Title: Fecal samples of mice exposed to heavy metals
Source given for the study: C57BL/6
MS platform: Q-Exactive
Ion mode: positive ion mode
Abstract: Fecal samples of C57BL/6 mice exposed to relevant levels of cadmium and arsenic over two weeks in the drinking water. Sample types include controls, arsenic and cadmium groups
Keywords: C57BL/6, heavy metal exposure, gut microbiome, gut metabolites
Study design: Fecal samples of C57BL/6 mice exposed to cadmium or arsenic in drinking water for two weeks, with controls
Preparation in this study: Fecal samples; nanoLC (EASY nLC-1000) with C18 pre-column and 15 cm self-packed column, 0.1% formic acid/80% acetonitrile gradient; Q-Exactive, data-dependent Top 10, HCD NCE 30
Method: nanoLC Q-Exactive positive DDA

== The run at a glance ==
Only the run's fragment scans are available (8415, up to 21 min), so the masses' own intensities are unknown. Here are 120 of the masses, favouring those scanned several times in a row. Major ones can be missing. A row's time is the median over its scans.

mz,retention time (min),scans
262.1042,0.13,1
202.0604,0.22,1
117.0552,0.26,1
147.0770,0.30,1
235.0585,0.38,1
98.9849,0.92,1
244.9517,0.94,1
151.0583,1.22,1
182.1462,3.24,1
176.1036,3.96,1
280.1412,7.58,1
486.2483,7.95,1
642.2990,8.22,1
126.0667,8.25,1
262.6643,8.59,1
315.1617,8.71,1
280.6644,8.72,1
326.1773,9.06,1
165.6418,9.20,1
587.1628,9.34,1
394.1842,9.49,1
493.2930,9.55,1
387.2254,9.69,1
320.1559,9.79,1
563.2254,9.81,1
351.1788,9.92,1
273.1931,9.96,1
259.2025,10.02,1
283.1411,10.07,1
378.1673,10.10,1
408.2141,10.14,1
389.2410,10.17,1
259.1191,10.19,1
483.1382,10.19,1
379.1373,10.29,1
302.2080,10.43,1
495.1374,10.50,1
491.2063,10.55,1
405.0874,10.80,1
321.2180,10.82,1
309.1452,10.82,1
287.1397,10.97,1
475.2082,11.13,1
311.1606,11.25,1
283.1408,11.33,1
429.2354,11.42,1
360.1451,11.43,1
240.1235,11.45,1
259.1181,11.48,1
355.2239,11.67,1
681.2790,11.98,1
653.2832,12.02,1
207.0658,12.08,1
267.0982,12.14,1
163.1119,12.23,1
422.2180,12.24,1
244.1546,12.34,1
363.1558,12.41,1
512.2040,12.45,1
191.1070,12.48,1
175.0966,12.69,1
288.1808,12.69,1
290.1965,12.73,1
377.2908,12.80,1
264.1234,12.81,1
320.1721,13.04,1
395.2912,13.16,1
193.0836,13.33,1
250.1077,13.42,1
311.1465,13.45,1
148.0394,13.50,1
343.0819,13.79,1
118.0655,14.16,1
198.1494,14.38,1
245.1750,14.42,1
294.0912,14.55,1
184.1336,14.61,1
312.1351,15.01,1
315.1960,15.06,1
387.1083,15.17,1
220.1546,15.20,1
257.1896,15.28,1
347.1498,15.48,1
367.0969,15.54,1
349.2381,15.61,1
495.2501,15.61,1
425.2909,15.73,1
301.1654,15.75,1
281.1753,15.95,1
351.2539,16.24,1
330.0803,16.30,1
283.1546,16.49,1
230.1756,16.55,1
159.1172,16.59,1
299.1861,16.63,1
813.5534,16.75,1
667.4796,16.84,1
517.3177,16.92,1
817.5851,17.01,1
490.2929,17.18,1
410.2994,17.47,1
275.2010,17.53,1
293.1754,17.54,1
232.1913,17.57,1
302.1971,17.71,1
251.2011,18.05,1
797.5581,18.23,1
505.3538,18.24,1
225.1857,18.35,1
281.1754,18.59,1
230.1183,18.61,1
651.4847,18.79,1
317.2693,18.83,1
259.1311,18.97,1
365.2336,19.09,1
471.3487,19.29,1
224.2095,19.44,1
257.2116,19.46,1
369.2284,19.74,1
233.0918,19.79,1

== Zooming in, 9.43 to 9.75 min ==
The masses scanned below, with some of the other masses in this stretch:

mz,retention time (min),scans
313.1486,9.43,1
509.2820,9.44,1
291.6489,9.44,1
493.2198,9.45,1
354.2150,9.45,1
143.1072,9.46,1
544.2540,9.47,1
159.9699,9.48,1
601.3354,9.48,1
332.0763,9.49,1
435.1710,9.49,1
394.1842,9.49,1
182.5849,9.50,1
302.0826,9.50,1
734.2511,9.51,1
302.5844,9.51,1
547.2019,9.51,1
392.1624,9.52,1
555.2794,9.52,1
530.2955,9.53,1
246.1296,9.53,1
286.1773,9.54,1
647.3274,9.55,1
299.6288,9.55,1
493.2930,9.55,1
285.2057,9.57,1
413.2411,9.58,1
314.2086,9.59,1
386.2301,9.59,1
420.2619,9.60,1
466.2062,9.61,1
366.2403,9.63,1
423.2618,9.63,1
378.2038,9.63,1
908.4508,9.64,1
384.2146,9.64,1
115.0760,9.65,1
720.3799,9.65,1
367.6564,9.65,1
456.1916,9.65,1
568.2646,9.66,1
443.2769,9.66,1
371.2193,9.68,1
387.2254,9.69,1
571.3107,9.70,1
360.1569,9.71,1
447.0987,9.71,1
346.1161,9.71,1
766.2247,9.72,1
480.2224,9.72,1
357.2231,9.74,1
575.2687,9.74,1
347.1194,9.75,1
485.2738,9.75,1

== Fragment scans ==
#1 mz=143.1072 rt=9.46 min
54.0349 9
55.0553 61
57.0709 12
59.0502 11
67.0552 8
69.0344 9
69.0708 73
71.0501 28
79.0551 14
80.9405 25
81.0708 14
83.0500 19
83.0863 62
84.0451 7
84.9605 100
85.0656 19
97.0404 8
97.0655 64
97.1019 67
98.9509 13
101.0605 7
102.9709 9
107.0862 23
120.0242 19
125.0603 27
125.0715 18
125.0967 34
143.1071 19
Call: Losses from the precursor: H2O to 125.0967, CH2O2 to 97.1019, C2H6O to 97.0655, C2H4O2 to 83.0863. Likely formula C8H14O2 ([M+H]+, ion C8H15O2+). Estimated probability 0.83.

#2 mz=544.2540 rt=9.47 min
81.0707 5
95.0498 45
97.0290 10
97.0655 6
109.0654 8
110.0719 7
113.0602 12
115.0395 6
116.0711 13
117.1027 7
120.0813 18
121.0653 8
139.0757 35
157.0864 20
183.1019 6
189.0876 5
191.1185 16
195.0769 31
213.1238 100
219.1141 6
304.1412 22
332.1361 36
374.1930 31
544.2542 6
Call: Small ions: 120.0813 C8H10N+, 116.0711 C5H10NO2+, 113.0602 C6H9O2+, 97.0290 C5H5O2+, 95.0498 C6H7O+. Commonly read as 120.0813 (phenylalanine immonium), though other structures fit. No confident formula. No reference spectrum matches.

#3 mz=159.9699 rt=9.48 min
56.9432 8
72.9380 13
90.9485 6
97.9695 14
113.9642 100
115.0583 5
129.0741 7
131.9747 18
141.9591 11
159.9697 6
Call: Reads as inorganic or metal-containing ion. Estimated probability 0.80.

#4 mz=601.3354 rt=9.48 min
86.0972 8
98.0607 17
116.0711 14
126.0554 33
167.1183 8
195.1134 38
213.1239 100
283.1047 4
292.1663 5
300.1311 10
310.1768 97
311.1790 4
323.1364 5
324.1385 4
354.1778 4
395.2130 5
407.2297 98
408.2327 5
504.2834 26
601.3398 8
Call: Assigned ions: 407.2297 C20H31N4O5+, 213.1239 C10H17N2O3+, 195.1134 C10H15N2O2+, 126.0554 C6H8NO2+. [M+H]+ of C30H44N6O7; a weak lead is O=C(O)C1CCCN1C(=O)C1CCCN1C(=O)C1CCCN1C(=O)C1CCCN1C(=O)C1CCCN1C(=O)C1CCCN1 or something close to it. Estimated probability 0.52.
Structure candidates for C30H44N6O7 [M+H]+, most likely first: 39% O=C(O)C1CCCN1C(=O)C1CCCN1C(=O)C1CCCN1C(=O)C1CCCN1C(=O)C1CCCN1C(=O)C1CCCN1; 61% none of these

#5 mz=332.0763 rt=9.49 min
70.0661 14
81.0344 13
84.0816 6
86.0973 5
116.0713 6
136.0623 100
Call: Peaks explained: 136.0623 C5H6N5+, 84.0816 C5H10N+, 81.0344 C5H5O+, 70.0661 C4H8N+. Likely Deoxyadenosine monophosphate, Nc1ncnc2c1ncn2C1CC(O)C(COP(=O)(O)O)O1 or a close isomer (C10H14N5O6P, [M+H]+). Estimated probability 0.74. Class: Purine nucleotides.
Structure candidates for C10H14N5O6P [M+H]+, most likely first: 19% Deoxyadenosine monophosphate, Nc1ncnc2c1ncn2C1CC(O)C(COP(=O)(O)O)O1; 9% Nc1ncnc2c1ncn2C1CC(OP(=O)(O)O)C(CO)O1; 4% oxetanocin A 4-(dihydrogen phosphate), Nc1ncnc2c1ncn2C1OC(COP(=O)(O)O)C1CO; 68% none of these

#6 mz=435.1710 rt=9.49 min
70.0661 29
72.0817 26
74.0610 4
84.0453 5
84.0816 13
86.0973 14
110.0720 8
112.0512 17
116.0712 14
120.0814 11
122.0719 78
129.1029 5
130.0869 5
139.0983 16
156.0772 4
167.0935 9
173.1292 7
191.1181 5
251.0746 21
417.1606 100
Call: Losses from the precursor: H2O to 417.1606. Formula candidates: C20H27N4O5S+, score 0.52. The first would be C20H26N4O5S as [M+H]+. If C20H27N4O5S+: fragment formulas: 417.1606 C20H25N4O4S+, 122.0719 C6H8N3+, 70.0661 C4H8N+. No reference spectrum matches.

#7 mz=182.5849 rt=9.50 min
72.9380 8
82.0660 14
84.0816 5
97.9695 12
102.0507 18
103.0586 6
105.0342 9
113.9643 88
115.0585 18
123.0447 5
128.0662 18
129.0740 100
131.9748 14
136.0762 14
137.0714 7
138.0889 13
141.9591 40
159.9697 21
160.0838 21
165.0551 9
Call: No confident formula. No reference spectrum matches.

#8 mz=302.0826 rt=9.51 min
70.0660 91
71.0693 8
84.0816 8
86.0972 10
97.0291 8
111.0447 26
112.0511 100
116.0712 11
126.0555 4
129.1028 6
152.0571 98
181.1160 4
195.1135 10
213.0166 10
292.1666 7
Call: The ion is C14H17NNaO3S+. This ion alone may not settle the call.

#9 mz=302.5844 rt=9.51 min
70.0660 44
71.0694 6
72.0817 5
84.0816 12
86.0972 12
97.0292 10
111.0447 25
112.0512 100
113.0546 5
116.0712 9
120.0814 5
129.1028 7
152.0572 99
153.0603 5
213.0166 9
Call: Small ions: 97.0292 C5H5O2+, 86.0972 C5H12N+, 84.0816 C5H10N+, 72.0817 C4H10N+, 70.0660 C4H8N+. Commonly read as 70.0660 (proline immonium), though other structures fit. No confident formula. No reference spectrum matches.

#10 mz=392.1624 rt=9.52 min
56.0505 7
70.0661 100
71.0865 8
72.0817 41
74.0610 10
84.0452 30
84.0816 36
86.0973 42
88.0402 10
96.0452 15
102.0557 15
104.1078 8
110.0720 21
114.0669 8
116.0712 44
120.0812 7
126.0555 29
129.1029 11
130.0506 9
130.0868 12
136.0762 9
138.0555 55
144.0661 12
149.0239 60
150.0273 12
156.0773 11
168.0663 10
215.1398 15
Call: Small ions: 138.0555 C7H8NO2+, 116.0712 C5H10NO2+, 86.0973 C5H12N+, 72.0817 C4H10N+, 70.0661 C4H8N+. Commonly read as 70.0661 (proline immonium), though other structures fit. No confident formula. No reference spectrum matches.

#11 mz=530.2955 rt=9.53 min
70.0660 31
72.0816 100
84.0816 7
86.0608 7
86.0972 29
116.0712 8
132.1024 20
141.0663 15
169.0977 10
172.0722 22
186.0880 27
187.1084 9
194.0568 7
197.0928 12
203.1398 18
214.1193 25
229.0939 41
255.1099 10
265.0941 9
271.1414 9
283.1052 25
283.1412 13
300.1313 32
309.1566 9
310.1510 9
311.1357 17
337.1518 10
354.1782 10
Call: Small ions: 172.0722 C6H10N3O3+, 132.1024 C6H14NO2+, 86.0972 C5H12N+, 72.0816 C4H10N+, 70.0660 C4H8N+. Commonly read as 86.0972 (leucine or isoleucine immonium), 70.0660 (proline immonium), though other structures fit. No confident formula. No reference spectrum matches.

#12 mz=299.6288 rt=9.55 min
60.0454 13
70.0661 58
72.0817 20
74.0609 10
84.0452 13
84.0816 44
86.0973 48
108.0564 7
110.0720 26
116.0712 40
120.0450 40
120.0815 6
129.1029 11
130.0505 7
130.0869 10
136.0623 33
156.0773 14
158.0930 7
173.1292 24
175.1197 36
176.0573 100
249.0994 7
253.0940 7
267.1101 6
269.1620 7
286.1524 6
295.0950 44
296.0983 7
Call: Small ions: 86.0973 C5H12N+, 84.0816 C5H10N+, 84.0452 C4H6NO+, 72.0817 C4H10N+, 70.0661 C4H8N+. Commonly read as 86.0973 (leucine or isoleucine immonium), 84.0816 (lysine or pipecolate immonium), 70.0661 (proline immonium), though other structures fit. No confident formula. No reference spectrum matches.

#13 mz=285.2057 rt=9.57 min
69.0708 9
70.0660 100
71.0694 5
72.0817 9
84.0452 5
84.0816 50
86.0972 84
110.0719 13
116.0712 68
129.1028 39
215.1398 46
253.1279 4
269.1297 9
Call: Small ions: 110.0719 C5H8N3+, 86.0972 C5H12N+, 84.0816 C5H10N+, 72.0817 C4H10N+, 70.0660 C4H8N+. Commonly read as 86.0972 (leucine or isoleucine immonium), 84.0816 (lysine or pipecolate immonium), 70.0660 (proline immonium), though other structures fit. No confident formula. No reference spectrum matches.

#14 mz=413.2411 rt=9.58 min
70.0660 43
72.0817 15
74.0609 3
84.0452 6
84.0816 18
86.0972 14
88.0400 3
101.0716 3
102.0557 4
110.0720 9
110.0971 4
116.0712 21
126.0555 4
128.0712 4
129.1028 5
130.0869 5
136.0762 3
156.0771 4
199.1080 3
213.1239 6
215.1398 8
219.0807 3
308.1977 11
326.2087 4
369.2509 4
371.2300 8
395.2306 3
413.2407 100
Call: Tentative composition C19H33N4O6+. This spectrum alone may not be enough to confirm it. Estimated probability 0.63.

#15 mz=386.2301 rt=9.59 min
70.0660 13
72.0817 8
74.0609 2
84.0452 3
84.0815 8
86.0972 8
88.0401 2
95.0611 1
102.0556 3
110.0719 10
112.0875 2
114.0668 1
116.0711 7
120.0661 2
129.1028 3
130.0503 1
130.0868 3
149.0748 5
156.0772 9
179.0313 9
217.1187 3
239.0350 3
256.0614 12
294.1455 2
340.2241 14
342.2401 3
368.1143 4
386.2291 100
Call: Losses from the precursor: CO2 to 342.2401. Assigned ions: 340.2241 C17H30N3O4+, 156.0772 C6H10N3O2+, 110.0719 C5H8N3+, 70.0660 C4H8N+. Tentative composition C18H32N3O6+. Estimated probability 0.74.

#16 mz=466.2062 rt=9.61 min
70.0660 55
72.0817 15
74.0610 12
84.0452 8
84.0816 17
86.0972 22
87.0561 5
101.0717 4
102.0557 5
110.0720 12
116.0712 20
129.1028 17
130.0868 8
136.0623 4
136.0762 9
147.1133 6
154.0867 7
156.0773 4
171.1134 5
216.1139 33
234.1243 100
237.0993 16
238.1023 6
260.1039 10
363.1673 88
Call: Small ions: 129.1028 C6H13N2O+, 116.0712 C5H10NO2+, 86.0972 C5H12N+, 84.0816 C5H10N+, 70.0660 C4H8N+. Commonly read as 86.0972 (leucine or isoleucine immonium), 84.0816 (lysine or pipecolate immonium), 70.0660 (proline immonium), though other structures fit. No confident formula. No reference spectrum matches.

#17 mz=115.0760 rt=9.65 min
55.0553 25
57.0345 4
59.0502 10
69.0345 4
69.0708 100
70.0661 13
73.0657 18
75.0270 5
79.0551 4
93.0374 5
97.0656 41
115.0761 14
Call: Losses from the precursor: H2O to 97.0656, C2H2O to 73.0657, CH2O2 to 69.0708, C2H4O2 to 55.0553. Small ions: 97.0656 C6H9O+, 73.0657 C4H9O+, 70.0661 C4H8N+, 69.0708 C5H9+. No confident formula. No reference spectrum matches.

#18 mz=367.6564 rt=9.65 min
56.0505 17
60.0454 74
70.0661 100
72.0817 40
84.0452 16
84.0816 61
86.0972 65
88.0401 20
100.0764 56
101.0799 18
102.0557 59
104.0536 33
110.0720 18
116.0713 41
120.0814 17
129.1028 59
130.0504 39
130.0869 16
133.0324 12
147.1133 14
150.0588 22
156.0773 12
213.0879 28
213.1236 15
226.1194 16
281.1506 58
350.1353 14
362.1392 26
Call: Small ions: 129.1028 C6H13N2O+, 102.0557 C4H8NO2+, 86.0972 C5H12N+, 84.0816 C5H10N+, 70.0661 C4H8N+. Commonly read as 86.0972 (leucine or isoleucine immonium), 84.0816 (lysine or pipecolate immonium), 70.0661 (proline immonium), though other structures fit. No confident formula. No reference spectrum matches.

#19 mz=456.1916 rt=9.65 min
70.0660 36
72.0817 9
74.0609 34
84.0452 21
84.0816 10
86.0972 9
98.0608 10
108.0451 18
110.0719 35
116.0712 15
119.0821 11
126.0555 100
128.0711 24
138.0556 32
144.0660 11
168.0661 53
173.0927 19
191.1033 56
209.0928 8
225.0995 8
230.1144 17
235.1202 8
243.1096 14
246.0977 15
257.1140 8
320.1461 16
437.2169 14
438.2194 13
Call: Small ions: 138.0556 C7H8NO2+, 126.0555 C6H8NO2+, 110.0719 C5H8N3+, 74.0609 C3H8NO+, 70.0660 C4H8N+. Commonly read as 110.0719 (histidine immonium), 70.0660 (proline immonium), though other structures fit. No confident formula. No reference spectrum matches.

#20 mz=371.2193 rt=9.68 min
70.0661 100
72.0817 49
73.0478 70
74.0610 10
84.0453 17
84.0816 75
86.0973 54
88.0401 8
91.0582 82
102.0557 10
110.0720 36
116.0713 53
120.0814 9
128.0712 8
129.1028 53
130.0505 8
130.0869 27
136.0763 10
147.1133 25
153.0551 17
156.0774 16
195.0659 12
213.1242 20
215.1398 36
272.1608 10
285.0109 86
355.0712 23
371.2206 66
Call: Tentative composition C18H31N2O6+. This scan alone may not settle the call. Estimated probability 0.71.

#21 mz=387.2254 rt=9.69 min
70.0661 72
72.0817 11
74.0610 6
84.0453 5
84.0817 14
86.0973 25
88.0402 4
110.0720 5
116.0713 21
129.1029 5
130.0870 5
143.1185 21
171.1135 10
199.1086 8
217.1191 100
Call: Fragments: 217.1191 C9H17N2O4+, 70.0661 C4H8N+. Likely formula C17H30N4O6 ([M+H]+, ion C17H31N4O6+). Estimated probability 0.98. Class: Polypeptides.
Structure candidates for C17H30N4O6 [M+H]+, most likely first: 7% CCC(C)C(NC(=O)CN)C(=O)N1CCCC1C(=O)NC(C(=O)O)C(C)O (in silico); 3% CC(C)CC(NC(=O)CN)C(=O)N1CCCC1C(=O)NC(C(=O)O)C(C)O (in silico); 90% none of these

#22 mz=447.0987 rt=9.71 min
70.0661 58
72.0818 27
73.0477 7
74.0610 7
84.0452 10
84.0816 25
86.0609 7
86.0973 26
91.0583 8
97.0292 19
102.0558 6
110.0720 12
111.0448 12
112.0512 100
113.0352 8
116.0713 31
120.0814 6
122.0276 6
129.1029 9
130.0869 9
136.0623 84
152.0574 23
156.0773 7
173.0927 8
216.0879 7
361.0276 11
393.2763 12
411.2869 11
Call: Small ions: 136.0623 C5H6N5+, 116.0713 C5H10NO2+, 112.0512 C4H6N3O+, 72.0818 C4H10N+, 70.0661 C4H8N+. Commonly read as 136.0623 (protonated adenine), 70.0661 (proline immonium), though other structures fit. No confident formula. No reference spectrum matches.

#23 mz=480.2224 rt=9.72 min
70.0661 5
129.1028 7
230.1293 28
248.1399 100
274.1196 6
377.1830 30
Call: Small ions: 129.1028 C6H13N2O+, 70.0661 C4H8N+. No confident formula. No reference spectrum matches.

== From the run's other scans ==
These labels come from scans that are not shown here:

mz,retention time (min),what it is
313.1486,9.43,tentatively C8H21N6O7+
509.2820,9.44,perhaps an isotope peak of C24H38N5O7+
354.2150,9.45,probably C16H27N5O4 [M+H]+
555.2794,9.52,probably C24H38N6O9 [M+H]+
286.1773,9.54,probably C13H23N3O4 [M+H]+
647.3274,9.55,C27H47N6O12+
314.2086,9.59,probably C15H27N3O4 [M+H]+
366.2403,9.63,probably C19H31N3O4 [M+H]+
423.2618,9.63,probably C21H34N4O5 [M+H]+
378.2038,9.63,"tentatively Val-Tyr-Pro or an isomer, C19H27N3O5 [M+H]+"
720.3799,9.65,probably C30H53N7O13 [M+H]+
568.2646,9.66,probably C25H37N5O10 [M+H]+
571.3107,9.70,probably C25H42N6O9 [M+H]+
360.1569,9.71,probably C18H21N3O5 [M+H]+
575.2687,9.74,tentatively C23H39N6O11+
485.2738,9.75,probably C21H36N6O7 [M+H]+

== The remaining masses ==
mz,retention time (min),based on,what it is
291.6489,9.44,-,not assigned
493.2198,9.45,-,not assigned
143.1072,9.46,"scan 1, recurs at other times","probably C8H14O2 [M+H]+ (perhaps background, or a peak's tail)"
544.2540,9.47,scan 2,not assigned
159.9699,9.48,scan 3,probably an inorganic or metal-containing ion
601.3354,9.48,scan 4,"tentatively O=C(O)C1CCCN1C(=O)C1CCCN1C(=O)C1CCCN1C(=O)C1CCCN1C(=O)C1CCCN1C(=O)C1CCCN1 or an isomer, C30H44N6O7 [M+H]+, usually a lab contaminant"
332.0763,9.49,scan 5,"likely Deoxyadenosine monophosphate or an isomer, C10H14N5O6P [M+H]+"
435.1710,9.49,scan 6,not assigned
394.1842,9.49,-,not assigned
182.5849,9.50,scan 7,not assigned
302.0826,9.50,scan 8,probably C14H17NNaO3S+
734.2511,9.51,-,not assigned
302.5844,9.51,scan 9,not assigned
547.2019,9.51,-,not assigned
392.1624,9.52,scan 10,not assigned
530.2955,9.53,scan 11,not assigned
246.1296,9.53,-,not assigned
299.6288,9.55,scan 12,not assigned
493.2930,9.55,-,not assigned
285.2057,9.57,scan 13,not assigned
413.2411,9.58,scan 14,tentatively C19H33N4O6+
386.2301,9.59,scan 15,tentatively C18H32N3O6+
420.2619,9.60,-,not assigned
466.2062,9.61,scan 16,not assigned
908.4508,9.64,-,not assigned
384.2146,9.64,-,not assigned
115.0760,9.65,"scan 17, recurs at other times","not assigned (perhaps background, or a peak's tail)"
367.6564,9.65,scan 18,not assigned
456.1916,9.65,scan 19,not assigned
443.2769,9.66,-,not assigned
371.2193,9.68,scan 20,tentatively C18H31N2O6+
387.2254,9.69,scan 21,probably C17H30N4O6 [M+H]+
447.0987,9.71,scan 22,not assigned
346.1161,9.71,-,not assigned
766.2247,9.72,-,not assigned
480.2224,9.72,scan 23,not assigned
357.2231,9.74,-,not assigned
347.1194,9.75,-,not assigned